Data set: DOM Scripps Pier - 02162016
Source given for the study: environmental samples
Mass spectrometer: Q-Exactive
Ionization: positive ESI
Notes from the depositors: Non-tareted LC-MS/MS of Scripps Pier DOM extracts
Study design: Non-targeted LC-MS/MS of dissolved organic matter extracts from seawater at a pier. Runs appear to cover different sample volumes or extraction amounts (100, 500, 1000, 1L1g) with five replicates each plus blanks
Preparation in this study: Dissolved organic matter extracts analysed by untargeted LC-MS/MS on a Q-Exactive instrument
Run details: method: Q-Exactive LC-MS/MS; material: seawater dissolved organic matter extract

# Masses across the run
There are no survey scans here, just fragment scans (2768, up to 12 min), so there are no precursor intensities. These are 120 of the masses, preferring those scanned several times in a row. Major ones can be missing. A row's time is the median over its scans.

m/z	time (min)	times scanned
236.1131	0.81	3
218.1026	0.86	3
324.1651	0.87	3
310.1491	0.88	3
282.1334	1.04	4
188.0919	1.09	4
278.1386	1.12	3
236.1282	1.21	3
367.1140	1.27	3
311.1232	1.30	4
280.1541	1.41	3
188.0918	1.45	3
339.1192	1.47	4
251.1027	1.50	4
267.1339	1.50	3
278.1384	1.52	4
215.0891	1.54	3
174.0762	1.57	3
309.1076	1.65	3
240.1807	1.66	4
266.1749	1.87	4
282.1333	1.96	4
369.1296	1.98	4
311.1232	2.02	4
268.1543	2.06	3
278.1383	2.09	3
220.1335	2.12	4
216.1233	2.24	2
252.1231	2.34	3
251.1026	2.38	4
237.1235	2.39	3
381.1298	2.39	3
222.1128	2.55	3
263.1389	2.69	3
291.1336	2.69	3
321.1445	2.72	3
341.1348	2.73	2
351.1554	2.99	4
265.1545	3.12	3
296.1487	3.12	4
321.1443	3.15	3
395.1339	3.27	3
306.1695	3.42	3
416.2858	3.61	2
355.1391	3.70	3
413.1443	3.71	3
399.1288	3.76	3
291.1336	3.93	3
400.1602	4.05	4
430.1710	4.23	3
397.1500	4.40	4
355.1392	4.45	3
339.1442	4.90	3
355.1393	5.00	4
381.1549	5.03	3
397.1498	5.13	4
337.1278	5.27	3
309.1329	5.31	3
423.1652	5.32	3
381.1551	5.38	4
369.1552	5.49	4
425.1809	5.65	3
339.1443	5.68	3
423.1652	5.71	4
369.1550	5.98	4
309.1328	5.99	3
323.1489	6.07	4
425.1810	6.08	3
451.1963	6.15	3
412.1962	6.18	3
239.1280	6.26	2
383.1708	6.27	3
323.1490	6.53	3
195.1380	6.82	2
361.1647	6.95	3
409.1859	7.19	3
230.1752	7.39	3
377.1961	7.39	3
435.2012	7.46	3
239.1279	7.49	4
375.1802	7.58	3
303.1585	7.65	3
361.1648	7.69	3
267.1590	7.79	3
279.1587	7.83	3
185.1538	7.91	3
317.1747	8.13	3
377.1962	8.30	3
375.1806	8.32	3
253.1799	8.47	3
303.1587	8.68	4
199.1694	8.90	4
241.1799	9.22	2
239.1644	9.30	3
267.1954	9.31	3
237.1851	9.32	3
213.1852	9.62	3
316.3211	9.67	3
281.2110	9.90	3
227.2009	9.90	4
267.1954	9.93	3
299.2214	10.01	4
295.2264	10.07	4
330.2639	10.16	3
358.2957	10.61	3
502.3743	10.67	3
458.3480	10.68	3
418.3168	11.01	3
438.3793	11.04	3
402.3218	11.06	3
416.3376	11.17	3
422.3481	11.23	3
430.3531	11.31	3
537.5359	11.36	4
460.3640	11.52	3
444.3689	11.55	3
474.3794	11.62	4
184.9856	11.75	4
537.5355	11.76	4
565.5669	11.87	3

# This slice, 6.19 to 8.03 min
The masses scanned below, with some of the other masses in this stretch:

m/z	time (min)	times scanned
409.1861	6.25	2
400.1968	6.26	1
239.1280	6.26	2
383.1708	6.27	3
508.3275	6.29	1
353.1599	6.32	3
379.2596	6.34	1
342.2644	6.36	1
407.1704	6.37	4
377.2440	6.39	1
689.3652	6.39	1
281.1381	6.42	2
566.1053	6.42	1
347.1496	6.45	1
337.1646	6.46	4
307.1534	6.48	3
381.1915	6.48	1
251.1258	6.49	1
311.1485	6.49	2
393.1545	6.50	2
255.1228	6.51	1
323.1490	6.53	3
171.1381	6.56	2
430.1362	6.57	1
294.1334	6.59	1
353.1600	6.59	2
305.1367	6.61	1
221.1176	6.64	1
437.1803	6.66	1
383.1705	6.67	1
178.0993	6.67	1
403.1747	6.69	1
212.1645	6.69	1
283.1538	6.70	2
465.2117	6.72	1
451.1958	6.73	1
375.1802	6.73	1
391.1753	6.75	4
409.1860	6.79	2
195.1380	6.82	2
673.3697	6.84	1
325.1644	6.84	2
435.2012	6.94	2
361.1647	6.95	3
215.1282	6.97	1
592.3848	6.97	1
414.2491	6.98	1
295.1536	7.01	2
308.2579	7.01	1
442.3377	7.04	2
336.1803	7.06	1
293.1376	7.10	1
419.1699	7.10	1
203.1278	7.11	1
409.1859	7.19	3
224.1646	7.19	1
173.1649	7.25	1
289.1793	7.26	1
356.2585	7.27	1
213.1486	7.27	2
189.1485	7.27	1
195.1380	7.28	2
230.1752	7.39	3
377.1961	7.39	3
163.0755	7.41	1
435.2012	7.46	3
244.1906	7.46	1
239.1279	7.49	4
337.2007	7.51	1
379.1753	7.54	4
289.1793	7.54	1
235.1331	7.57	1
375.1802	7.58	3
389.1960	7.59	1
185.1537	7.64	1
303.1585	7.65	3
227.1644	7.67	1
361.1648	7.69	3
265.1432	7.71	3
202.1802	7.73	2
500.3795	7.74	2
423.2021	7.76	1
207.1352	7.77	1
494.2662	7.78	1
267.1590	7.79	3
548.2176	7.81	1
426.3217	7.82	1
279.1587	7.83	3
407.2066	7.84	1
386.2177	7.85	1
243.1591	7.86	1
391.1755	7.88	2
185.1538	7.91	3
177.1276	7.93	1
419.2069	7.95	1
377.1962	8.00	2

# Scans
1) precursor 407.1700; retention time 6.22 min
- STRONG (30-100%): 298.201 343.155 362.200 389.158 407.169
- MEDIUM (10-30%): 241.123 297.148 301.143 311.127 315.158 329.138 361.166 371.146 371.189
The ion is C21H27O8+.
Annotated peaks: 241.123 C16H17O2+ | 297.148 C19H21O3+ | 301.143 C18H21O4+ | 311.127 C19H19O4+ | 329.138 C19H21O5+ (C2H6O3 lost) | 343.155 C20H23O5+ (CH2O2 + H2O lost) | 361.166 C20H25O6+ (CH2O2 lost) | 407.169 precursor

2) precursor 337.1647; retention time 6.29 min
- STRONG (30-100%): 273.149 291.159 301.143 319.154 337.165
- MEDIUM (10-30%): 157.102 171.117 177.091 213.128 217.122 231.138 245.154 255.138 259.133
The ion is C18H25O6+.
Annotated peaks: 157.102 C12H13+ | 171.117 C13H15+ | 177.091 C11H13O2+ | 213.128 C15H17O+ | 217.122 C14H17O2+ | 231.138 C15H19O2+ | 245.154 C16H21O2+ (C2H4O4 lost) | 255.138 C17H19O2+ | 259.133 C16H19O3+ (C2H6O3 lost) | 273.149 C17H21O3+ (CH2O2 + H2O lost) | 291.159 C17H23O4+ (CH2O2 lost) | 301.143 C18H21O4+ (2 H2O lost) | 319.154 C18H23O5+ (H2O lost) | 337.165 precursor

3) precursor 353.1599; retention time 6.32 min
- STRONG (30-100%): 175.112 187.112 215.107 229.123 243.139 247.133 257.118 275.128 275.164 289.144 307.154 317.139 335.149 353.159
Ion C18H25O7+, likely [M+H]+ of C18H24O7; structure open.
Annotated peaks: 175.112 C12H15O+ | 187.112 C13H15O+ | 215.107 C14H15O2+ | 229.123 C15H17O2+ | 243.139 C16H19O2+ | 247.133 C15H19O3+ | 257.118 C16H17O3+ | 275.128 C16H19O4+ (C2H6O3 lost) | 275.164 C17H23O3+ (CH2O4 lost) | 289.144 C17H21O4+ (CH2O2 + H2O lost) | 307.154 C17H23O5+ (CH2O2 lost) | 317.139 C18H21O5+ (2 H2O lost) | 335.149 C18H23O6+ (H2O lost) | 353.159 precursor

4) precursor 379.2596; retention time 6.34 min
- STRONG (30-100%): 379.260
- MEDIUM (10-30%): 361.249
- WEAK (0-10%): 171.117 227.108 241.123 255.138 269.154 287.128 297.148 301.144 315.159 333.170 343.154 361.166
Neutral losses: H2O to 361.249. Formula candidates: C21H35N2O4+ 0.83. The first would be C21H34N2O4 as [M+H]+. Assuming C21H35N2O4+: assigned ions: 361.249 C21H33N2O3+, 269.154 C18H21O2+, 171.117 C13H15+. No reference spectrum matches.

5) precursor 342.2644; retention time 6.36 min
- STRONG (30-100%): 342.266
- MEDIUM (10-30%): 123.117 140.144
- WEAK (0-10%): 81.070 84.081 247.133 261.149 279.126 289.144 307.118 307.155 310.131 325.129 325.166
The ion is C19H36NO4+. Class: Fatty Acyls. This scan alone may not settle the call.
Annotated peaks: 81.070 C6H9+ | 84.081 C5H10N+ | 123.117 C9H15+ | 140.144 C9H18N+ | 342.266 precursor

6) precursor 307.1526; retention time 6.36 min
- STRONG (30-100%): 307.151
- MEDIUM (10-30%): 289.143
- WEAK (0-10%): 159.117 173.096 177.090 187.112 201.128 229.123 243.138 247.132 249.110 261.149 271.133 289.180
Neutral losses: H2O to 289.143, 2 H2O to 271.133, C2H4O2 to 247.132. Low-mass fragments fit 159.117 C12H15+. Formula: undetermined. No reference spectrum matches.

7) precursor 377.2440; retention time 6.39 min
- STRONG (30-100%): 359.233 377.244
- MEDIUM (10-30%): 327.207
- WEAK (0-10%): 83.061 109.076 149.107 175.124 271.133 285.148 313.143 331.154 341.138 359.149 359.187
Ion C21H33N2O4+, likely [M+H]+ of C21H32N2O4; structure open.
Annotated peaks: 83.061 C4H7N2+ | 109.076 C6H9N2+ | 149.107 C9H13N2+ | 175.124 C11H15N2+ | 285.148 C18H21O3+ | 327.207 C20H27N2O2+ | 359.233 C21H31N2O3+ (H2O lost) | 377.244 precursor

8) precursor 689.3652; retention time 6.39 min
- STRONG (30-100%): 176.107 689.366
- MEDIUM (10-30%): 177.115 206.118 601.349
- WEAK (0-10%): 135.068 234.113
Formula candidates: C36H53N2O11+ 0.26. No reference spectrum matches.

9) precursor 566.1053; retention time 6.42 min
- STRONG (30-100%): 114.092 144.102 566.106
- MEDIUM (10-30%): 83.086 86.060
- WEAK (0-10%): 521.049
Low-mass fragments fit 144.102 C7H14NO2+, 114.092 C6H12NO+, 86.060 C4H8NO+, 83.086 C6H11+. Formula: undetermined. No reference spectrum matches.

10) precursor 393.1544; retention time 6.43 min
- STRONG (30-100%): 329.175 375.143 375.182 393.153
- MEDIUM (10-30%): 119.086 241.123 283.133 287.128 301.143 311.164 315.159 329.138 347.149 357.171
Ion C20H25O8+, likely [M+H]+ of C20H24O8; structure open.
Annotated peaks: 119.086 C9H11+ | 241.123 C16H17O2+ | 283.133 C18H19O3+ | 287.128 C17H19O4+ | 301.143 C18H21O4+ (C2H4O4 lost) | 315.159 C19H23O4+ (CH2O4 lost) | 329.138 C19H21O5+ (CH2O2 + H2O lost) | 347.149 C19H23O6+ (CH2O2 lost) | 375.143 C20H23O7+ (H2O lost) | 393.153 precursor

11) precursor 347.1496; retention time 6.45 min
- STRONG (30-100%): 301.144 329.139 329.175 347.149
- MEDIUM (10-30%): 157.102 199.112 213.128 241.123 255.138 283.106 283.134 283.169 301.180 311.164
Ion C19H23O6+, likely [M+H]+ of C19H22O6; structure open.
Structure candidates for C19H22O6 [M+H]+, most likely first: Gibberellic acid, C=C1CC23CC1(O)CCC2C12C=CC(O)C(C)(C(=O)O1)C2C3C(=O)O (0.08) | Ponalactone A, CC(C)C1OC(=O)C=C2C1=CC1OC(=O)C3(C)C(O)C4OC4C2(C)C13 (0.06) | other (0.86)
Annotated peaks: 157.102 C12H13+ | 199.112 C14H15O+ | 213.128 C15H17O+ | 241.123 C16H17O2+ | 255.138 C17H19O2+ (C2H4O4 lost) | 283.134 C18H19O3+ (CH2O2 + H2O lost) | 301.144 C18H21O4+ (CH2O2 lost) | 329.139 C19H21O5+ (H2O lost) | 347.149 precursor

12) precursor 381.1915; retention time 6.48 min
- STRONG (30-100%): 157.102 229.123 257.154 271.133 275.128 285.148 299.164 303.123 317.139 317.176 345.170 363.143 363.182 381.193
Ion C20H29O7+, likely [M+H]+ of C20H28O7; structure open.
Annotated peaks: 157.102 C12H13+ | 229.123 C15H17O2+ | 257.154 C17H21O2+ | 271.133 C17H19O3+ | 275.128 C16H19O4+ | 285.148 C18H21O3+ | 299.164 C19H23O3+ | 303.123 C17H19O5+ | 317.139 C18H21O5+ | 317.176 C19H25O4+ (CH2O2 + H2O lost) | 345.170 C20H25O5+ (2 H2O lost) | 363.182 C20H27O6+ (H2O lost) | 381.193 precursor

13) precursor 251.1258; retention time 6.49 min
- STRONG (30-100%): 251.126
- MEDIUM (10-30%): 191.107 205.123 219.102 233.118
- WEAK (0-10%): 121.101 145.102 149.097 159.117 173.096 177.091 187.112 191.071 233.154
Ion C12H20NaO4+, likely [M+Na]+ of C12H20O4; structure open.
Annotated peaks: 121.101 C9H13+ | 145.102 C11H13+ | 149.097 C10H13O+ | 159.117 C12H15+ | 173.096 C12H13O+ | 177.091 C11H13O2+ | 191.107 C12H15O2+ | 251.126 precursor

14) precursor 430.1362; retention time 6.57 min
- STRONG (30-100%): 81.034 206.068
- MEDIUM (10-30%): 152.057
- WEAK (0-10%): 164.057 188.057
Low-mass fragments fit 81.034 C5H5O+. Formula candidates: C19H28NO6S2+ 0.09. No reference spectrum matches.

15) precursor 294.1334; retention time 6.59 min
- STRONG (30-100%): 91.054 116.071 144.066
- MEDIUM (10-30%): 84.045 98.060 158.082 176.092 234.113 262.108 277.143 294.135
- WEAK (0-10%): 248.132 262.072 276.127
Tentatively dimethyl 2-[(2-phenylacetyl)amino]pentanedioate, COC(=O)CCC(NC(=O)Cc1ccccc1)C(=O)OC (C15H19NO5, [M+H]+). Class: Carboxylic acids and derivatives.
Structure candidates for C15H19NO5 [M+H]+, most likely first: dimethyl 2-[(2-phenylacetyl)amino]pentanedioate, COC(=O)CCC(NC(=O)Cc1ccccc1)C(=O)OC (0.55) | 2-(3-phenylpropanoylamino)hexanedioic acid, O=C(O)CCCC(NC(=O)CCc1ccccc1)C(=O)O (0.09) | other (0.36)
Annotated peaks: 84.045 C4H6NO+ | 91.054 C7H7+ | 98.060 C5H8NO+ | 116.071 C5H10NO2+ | 144.066 C6H10NO3+ | 158.082 C7H12NO3+ | 176.092 C7H14NO4+ | 234.113 C13H16NO3+ (C2H4O2 lost) | 262.108 C14H16NO4+ (CH4O lost) | 294.135 precursor

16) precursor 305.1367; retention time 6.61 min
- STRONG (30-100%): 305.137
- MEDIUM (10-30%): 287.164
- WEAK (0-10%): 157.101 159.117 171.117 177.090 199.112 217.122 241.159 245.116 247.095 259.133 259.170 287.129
Neutral losses: C2H4O2 to 245.116. Low-mass fragments fit 171.117 C13H15+, 159.117 C12H15+, 157.101 C12H13+. Formula: undetermined. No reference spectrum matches.

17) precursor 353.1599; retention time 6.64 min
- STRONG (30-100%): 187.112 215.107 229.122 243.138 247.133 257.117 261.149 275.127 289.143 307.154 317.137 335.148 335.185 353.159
Ion C18H25O7+, likely [M+H]+ of C18H24O7; structure open.
Annotated peaks: 187.112 C13H15O+ | 215.107 C14H15O2+ | 229.122 C15H17O2+ | 243.138 C16H19O2+ | 247.133 C15H19O3+ | 257.117 C16H17O3+ | 261.149 C16H21O3+ (C2H4O4 lost) | 275.127 C16H19O4+ (C2H6O3 lost) | 289.143 C17H21O4+ (CH2O2 + H2O lost) | 307.154 C17H23O5+ (CH2O2 lost) | 353.159 precursor

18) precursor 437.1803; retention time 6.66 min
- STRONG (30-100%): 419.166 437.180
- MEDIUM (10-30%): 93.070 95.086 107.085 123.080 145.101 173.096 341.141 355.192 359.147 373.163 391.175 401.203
Best ion formula, uncertain: C22H29O9+.
Annotated peaks: 93.070 C7H9+ | 95.086 C7H11+ | 107.085 C8H11+ | 123.080 C8H11O+ | 145.101 C11H13+ | 173.096 C12H13O+ | 391.175 C21H27O7+ (CH2O2 lost) | 437.180 precursor

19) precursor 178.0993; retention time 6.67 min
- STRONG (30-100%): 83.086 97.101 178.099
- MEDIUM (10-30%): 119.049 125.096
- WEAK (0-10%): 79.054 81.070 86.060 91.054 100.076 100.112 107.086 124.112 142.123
Tentatively 8-chlorooctanamide, NC(=O)CCCCCCCCl (C8H16ClNO, [M+H]+). Class: Fatty Acyls.
Structure candidates for C8H16ClNO [M+H]+, most likely first: 8-chlorooctanamide, NC(=O)CCCCCCCCl (0.64) | other (0.36)
Annotated peaks: 79.054 C6H7+ | 81.070 C6H9+ | 83.086 C6H11+ (C2H6ClNO lost) | 86.060 C4H8NO+ (C4H9Cl lost) | 97.101 C7H13+ (CH4ClNO lost) | 100.076 C5H10NO+ (C3H7Cl lost) | 100.112 C6H14N+ (C2H3ClO lost) | 142.123 C8H16NO+ (HCl lost) | 178.099 precursor

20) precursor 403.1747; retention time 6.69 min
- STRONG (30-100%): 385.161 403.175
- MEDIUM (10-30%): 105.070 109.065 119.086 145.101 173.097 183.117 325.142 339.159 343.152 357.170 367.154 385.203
Best ion formula, uncertain: C22H27O7+.
Annotated peaks: 105.070 C8H9+ | 109.065 C7H9O+ | 119.086 C9H11+ | 145.101 C11H13+ | 173.097 C12H13O+ | 183.117 C14H15+ | 339.159 C21H23O4+ (CH2O2 + H2O lost) | 357.170 C21H25O5+ (CH2O2 lost) | 367.154 C22H23O5+ (2 H2O lost) | 403.175 precursor

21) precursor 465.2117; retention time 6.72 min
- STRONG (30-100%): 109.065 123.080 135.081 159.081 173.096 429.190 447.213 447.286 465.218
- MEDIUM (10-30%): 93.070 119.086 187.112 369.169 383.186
Best ion formula, uncertain: C24H33O9+.
Structure candidates for C24H32O9 [M+H]+, most likely first: Renillafoulin A, CC(=O)OC1CCC(C)=CC2OC(=O)C(C)C2(O)C(OC(C)=O)C2C(C)(O)C(=O)C=CC12C (0.09) | CC(=O)OC1CCC(C)=CC2OC(=O)C3(C)OC23C(O)C2C3(C)OC3CC(OC(C)=O)C12C (0.03) | other (0.88)
Annotated peaks: 93.070 C7H9+ | 109.065 C7H9O+ | 119.086 C9H11+ | 123.080 C8H11O+ | 135.081 C9H11O+ | 159.081 C11H11O+ | 173.096 C12H13O+ | 187.112 C13H15O+ | 383.186 C23H27O5+ | 429.190 C24H29O7+ (2 H2O lost) | 465.218 precursor

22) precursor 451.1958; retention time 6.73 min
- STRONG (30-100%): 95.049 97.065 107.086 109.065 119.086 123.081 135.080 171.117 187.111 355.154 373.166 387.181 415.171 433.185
Best ion formula, uncertain: C23H31O9+.
Annotated peaks: 95.049 C6H7O+ | 97.065 C6H9O+ | 107.086 C8H11+ | 109.065 C7H9O+ | 119.086 C9H11+ | 123.081 C8H11O+ | 135.080 C9H11O+ | 171.117 C13H15+ | 187.111 C13H15O+ | 355.154 C21H23O5+ | 373.166 C21H25O6+ (C2H6O3 lost) | 387.181 C22H27O6+ (CH2O2 + H2O lost) | 433.185 C23H29O8+ (H2O lost)

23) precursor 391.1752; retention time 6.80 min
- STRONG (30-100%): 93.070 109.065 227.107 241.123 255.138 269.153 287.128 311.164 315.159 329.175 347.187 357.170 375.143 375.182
Best ion formula, uncertain: C21H27O7+.
Annotated peaks: 93.070 C7H9+ | 109.065 C7H9O+ | 227.107 C15H15O2+ | 241.123 C16H17O2+ | 255.138 C17H19O2+ | 269.153 C18H21O2+ | 287.128 C17H19O4+ | 311.164 C20H23O3+ (CH4O4 lost) | 315.159 C19H23O4+ (C2H4O3 lost) | 329.175 C20H25O4+ (CH2O3 lost) | 347.187 C20H27O5+ (CO2 lost) | 375.143 C20H23O7+ (CH4 lost)

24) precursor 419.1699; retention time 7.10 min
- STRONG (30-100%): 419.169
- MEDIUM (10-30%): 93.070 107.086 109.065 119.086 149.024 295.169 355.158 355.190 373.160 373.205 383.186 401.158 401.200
The ion is C22H27O8+. This scan alone may not settle the call.
Annotated peaks: 93.070 C7H9+ | 107.086 C8H11+ | 109.065 C7H9O+ | 119.086 C9H11+ | 149.024 C8H5O3+ | 295.169 C20H23O2+ | 419.169 precursor

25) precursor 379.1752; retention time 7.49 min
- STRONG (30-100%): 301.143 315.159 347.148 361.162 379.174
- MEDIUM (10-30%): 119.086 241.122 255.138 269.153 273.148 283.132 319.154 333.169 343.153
Ion C20H27O7+, likely [M+H]+ of C20H26O7; structure open.
Annotated peaks: 119.086 C9H11+ | 241.122 C16H17O2+ | 255.138 C17H19O2+ | 269.153 C18H21O2+ | 273.148 C17H21O3+ | 283.132 C18H19O3+ | 301.143 C18H21O4+ (C2H6O3 lost) | 315.159 C19H23O4+ (CH2O2 + H2O lost) | 319.154 C18H23O5+ (C2H4O2 lost) | 333.169 C19H25O5+ (CH2O2 lost) | 343.153 C20H23O5+ (2 H2O lost) | 347.148 C19H23O6+ (CH4O lost) | 379.174 precursor

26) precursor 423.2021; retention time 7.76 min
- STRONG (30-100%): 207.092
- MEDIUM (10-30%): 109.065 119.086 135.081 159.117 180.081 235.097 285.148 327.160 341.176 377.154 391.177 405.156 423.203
Best ion formula, uncertain: C22H31O8+.

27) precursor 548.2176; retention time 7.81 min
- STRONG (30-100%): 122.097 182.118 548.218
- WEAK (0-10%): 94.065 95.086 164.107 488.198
Low-mass fragments fit 164.107 C10H14NO+, 122.097 C8H12N+, 95.086 C7H11+, 94.065 C6H8N+. Formula candidates: C20H38NO16+ 0.48; C24H40NO9P2+ 0.43. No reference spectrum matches.

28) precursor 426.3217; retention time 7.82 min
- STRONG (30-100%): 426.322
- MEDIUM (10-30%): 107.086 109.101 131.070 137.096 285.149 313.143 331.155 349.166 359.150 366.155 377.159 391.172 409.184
Best ion formula, uncertain: C24H44NO5+.

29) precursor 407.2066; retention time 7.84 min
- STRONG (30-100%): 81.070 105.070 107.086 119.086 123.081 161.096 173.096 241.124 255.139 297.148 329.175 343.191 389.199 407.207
Best ion formula, uncertain: C22H31O7+.
Annotated peaks: 81.070 C6H9+ | 105.070 C8H9+ | 107.086 C8H11+ | 119.086 C9H11+ | 123.081 C8H11O+ | 161.096 C11H13O+ | 173.096 C12H13O+ | 255.139 C17H19O2+ | 297.148 C19H21O3+ | 329.175 C20H25O4+ (C2H6O3 lost) | 343.191 C21H27O4+ (CH2O2 + H2O lost) | 407.207 precursor

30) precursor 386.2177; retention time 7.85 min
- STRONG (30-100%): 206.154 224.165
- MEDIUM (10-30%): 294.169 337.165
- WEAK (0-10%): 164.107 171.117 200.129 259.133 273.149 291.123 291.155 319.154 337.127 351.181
Ion C19H32NO7+, likely [M+H]+ of C19H31NO7; structure open.
Annotated peaks: 164.107 C10H14NO+ | 171.117 C13H15+ | 200.129 C10H18NO3+ | 206.154 C13H20NO+ | 224.165 C13H22NO2+ | 259.133 C16H19O3+ | 273.149 C17H21O3+ | 291.123 C16H19O5+ | 294.169 C16H24NO4+ (C3H8O3 lost) | 319.154 C18H23O5+ | 337.165 C18H25O6+ | 351.181 C19H27O6+ (H2O + NH3 lost)

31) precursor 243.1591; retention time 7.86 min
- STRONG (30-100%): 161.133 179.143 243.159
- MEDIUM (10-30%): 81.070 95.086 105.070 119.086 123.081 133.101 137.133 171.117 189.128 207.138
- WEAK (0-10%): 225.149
Ion C13H23O4+, likely [M+H]+ of C13H22O4; structure open. Class: Fatty Acyls.
Annotated peaks: 81.070 C6H9+ | 95.086 C7H11+ | 105.070 C8H9+ | 119.086 C9H11+ | 123.081 C8H11O+ | 133.101 C10H13+ | 137.133 C10H17+ | 161.133 C12H17+ | 171.117 C13H15+ | 179.143 C12H19O+ (CH2O2 + H2O lost) | 189.128 C13H17O+ (3 H2O lost) | 207.138 C13H19O2+ (2 H2O lost) | 225.149 C13H21O3+ (H2O lost) | 243.159 precursor

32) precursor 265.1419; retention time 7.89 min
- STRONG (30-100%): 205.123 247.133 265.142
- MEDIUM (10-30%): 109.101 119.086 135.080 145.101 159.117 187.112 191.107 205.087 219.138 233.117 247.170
Neutral losses: CH4O to 233.117. Low-mass fragments fit 145.101 C11H13+, 135.080 C9H11O+, 119.086 C9H11+, 109.101 C8H13+. Formula: undetermined. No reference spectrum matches.

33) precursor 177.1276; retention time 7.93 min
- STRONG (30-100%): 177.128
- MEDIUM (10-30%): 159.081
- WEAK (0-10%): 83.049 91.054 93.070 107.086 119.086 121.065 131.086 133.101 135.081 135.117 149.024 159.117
The ion is C12H17O+.
Annotated peaks: 83.049 C5H7O+ (C7H10 lost) | 91.054 C7H7+ (C5H10O lost) | 93.070 C7H9+ (C5H8O lost) | 107.086 C8H11+ (C4H6O lost) | 119.086 C9H11+ (C3H6O lost) | 121.065 C8H9O+ (C4H8 lost) | 131.086 C10H11+ (C2H6O lost) | 133.101 C10H13+ (C2H4O lost) | 135.081 C9H11O+ (C3H6 lost) | 135.117 C10H15+ (C2H2O lost) | 159.117 C12H15+ (H2O lost) | 177.128 precursor

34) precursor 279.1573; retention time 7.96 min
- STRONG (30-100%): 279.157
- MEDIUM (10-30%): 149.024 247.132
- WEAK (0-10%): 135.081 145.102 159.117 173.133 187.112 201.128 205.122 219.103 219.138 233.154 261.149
Best ion formula, uncertain: C14H24NaO4+. This scan alone may not settle the call.
Annotated peaks: 135.081 C9H11O+ | 145.102 C11H13+ | 159.117 C12H15+ | 173.133 C13H17+ | 187.112 C13H15O+ | 201.128 C14H17O+ | 205.122 C13H17O2+ | 219.138 C14H19O2+ | 247.132 C13H20NaO3+ (CH4O lost) | 279.157 precursor

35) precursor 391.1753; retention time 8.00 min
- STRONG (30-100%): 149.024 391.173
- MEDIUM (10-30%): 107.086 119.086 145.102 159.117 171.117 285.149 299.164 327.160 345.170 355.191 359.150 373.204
Neutral losses: CH4O to 359.150, CH2O2 to 345.170, CH2O2 + H2O to 327.160. Low-mass fragments fit 171.117 C13H15+, 159.117 C12H15+, 145.102 C11H13+, 119.086 C9H11+, 107.086 C8H11+. Formula: undetermined. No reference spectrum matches.

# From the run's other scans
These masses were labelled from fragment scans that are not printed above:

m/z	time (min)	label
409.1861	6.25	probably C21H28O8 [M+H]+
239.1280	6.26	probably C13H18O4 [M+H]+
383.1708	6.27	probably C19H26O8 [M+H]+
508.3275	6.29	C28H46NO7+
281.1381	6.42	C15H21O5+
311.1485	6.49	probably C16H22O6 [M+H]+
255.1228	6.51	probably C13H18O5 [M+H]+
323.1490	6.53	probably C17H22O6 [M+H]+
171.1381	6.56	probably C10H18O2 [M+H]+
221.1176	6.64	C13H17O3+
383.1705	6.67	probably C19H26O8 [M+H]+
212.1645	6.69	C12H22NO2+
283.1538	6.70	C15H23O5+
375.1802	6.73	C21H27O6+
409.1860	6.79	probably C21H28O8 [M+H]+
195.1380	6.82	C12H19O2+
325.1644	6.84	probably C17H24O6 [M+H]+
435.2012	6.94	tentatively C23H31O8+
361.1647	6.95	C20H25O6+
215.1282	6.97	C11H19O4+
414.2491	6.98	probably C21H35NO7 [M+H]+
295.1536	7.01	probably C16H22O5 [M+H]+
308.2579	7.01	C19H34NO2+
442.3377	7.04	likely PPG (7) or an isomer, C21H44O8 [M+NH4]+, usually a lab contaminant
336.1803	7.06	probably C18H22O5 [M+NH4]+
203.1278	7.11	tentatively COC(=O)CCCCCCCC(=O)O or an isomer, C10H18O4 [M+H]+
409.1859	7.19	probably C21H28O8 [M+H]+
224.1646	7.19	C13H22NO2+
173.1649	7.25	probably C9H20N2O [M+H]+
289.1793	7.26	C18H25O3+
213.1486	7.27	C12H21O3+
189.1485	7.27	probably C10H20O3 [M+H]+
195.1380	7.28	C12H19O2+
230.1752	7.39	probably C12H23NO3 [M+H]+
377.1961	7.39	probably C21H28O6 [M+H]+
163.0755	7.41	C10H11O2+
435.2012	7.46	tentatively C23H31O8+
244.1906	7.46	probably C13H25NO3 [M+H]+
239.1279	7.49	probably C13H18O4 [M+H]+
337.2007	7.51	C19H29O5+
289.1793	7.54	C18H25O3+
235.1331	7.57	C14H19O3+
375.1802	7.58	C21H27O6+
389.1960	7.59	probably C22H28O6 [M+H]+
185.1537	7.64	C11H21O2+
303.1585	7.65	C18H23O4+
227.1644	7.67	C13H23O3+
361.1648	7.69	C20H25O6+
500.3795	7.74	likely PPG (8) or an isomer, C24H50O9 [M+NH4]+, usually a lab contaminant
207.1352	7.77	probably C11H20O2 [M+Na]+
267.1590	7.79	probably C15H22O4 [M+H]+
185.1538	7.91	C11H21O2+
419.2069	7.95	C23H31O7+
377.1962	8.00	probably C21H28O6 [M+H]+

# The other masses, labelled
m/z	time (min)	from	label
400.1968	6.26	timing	probably [M+NH4]+ of the molecule that gives 383.1708 (C19H26O8)
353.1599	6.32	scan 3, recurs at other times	probably C18H24O7 [M+H]+ (perhaps background, or a peak's tail)
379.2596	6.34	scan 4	unlabelled
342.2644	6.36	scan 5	probably C19H36NO4+
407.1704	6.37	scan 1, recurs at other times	C21H27O8+ (perhaps background, or a peak's tail)
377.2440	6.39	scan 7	probably C21H32N2O4 [M+H]+
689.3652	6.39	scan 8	unlabelled
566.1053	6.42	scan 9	unlabelled
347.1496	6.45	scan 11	probably C19H22O6 [M+H]+
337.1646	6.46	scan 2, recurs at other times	C18H25O6+ (perhaps background, or a peak's tail)
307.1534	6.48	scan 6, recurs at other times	unlabelled (perhaps background, or a peak's tail)
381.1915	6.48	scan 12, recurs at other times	probably C20H28O7 [M+H]+ (perhaps background, or a peak's tail)
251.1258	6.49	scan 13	probably C12H20O4 [M+Na]+
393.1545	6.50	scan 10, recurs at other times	probably C20H24O8 [M+H]+ (perhaps background, or a peak's tail)
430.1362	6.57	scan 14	unlabelled
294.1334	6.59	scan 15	tentatively dimethyl 2-[(2-phenylacetyl)amino]pentanedioate, C15H19NO5 [M+H]+
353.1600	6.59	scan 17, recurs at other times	probably C18H24O7 [M+H]+ (perhaps background, or a peak's tail)
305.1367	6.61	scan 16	unlabelled
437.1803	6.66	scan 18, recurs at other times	tentatively C22H29O9+ (perhaps background, or a peak's tail)
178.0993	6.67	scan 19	tentatively 8-chlorooctanamide, C8H16ClNO [M+H]+
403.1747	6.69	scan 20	tentatively C22H27O7+
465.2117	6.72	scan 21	tentatively C24H33O9+
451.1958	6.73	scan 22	tentatively C23H31O9+
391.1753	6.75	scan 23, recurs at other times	tentatively C21H27O7+ (perhaps background, or a peak's tail)
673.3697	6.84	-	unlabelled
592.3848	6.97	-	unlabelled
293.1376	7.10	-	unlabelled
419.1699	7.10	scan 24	probably C22H27O8+
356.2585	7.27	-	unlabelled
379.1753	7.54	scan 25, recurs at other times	probably C20H26O7 [M+H]+ (perhaps background, or a peak's tail)
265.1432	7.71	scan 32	unlabelled
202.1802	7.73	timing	probably [M+NH4]+ of the molecule that gives 207.1352 (C11H20O2)
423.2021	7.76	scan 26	tentatively C22H31O8+
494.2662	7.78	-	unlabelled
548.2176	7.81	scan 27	unlabelled
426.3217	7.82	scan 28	tentatively C24H44NO5+
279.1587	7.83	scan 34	tentatively C14H24NaO4+
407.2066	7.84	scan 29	tentatively C22H31O7+
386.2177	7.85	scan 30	probably C19H31NO7 [M+H]+
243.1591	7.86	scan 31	probably C13H22O4 [M+H]+
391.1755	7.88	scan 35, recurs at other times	unlabelled (perhaps background, or a peak's tail)
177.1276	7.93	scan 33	C12H17O+

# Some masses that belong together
- At 6.27 min, 2 masses probably come from one molecule, C19H26O8: 383.1708 [M+H]+ and 400.1968 [M+NH4]+.
- At 7.77 min, 2 masses probably come from one molecule, C11H20O2: 207.1352 [M+Na]+ and 202.1802 [M+NH4]+.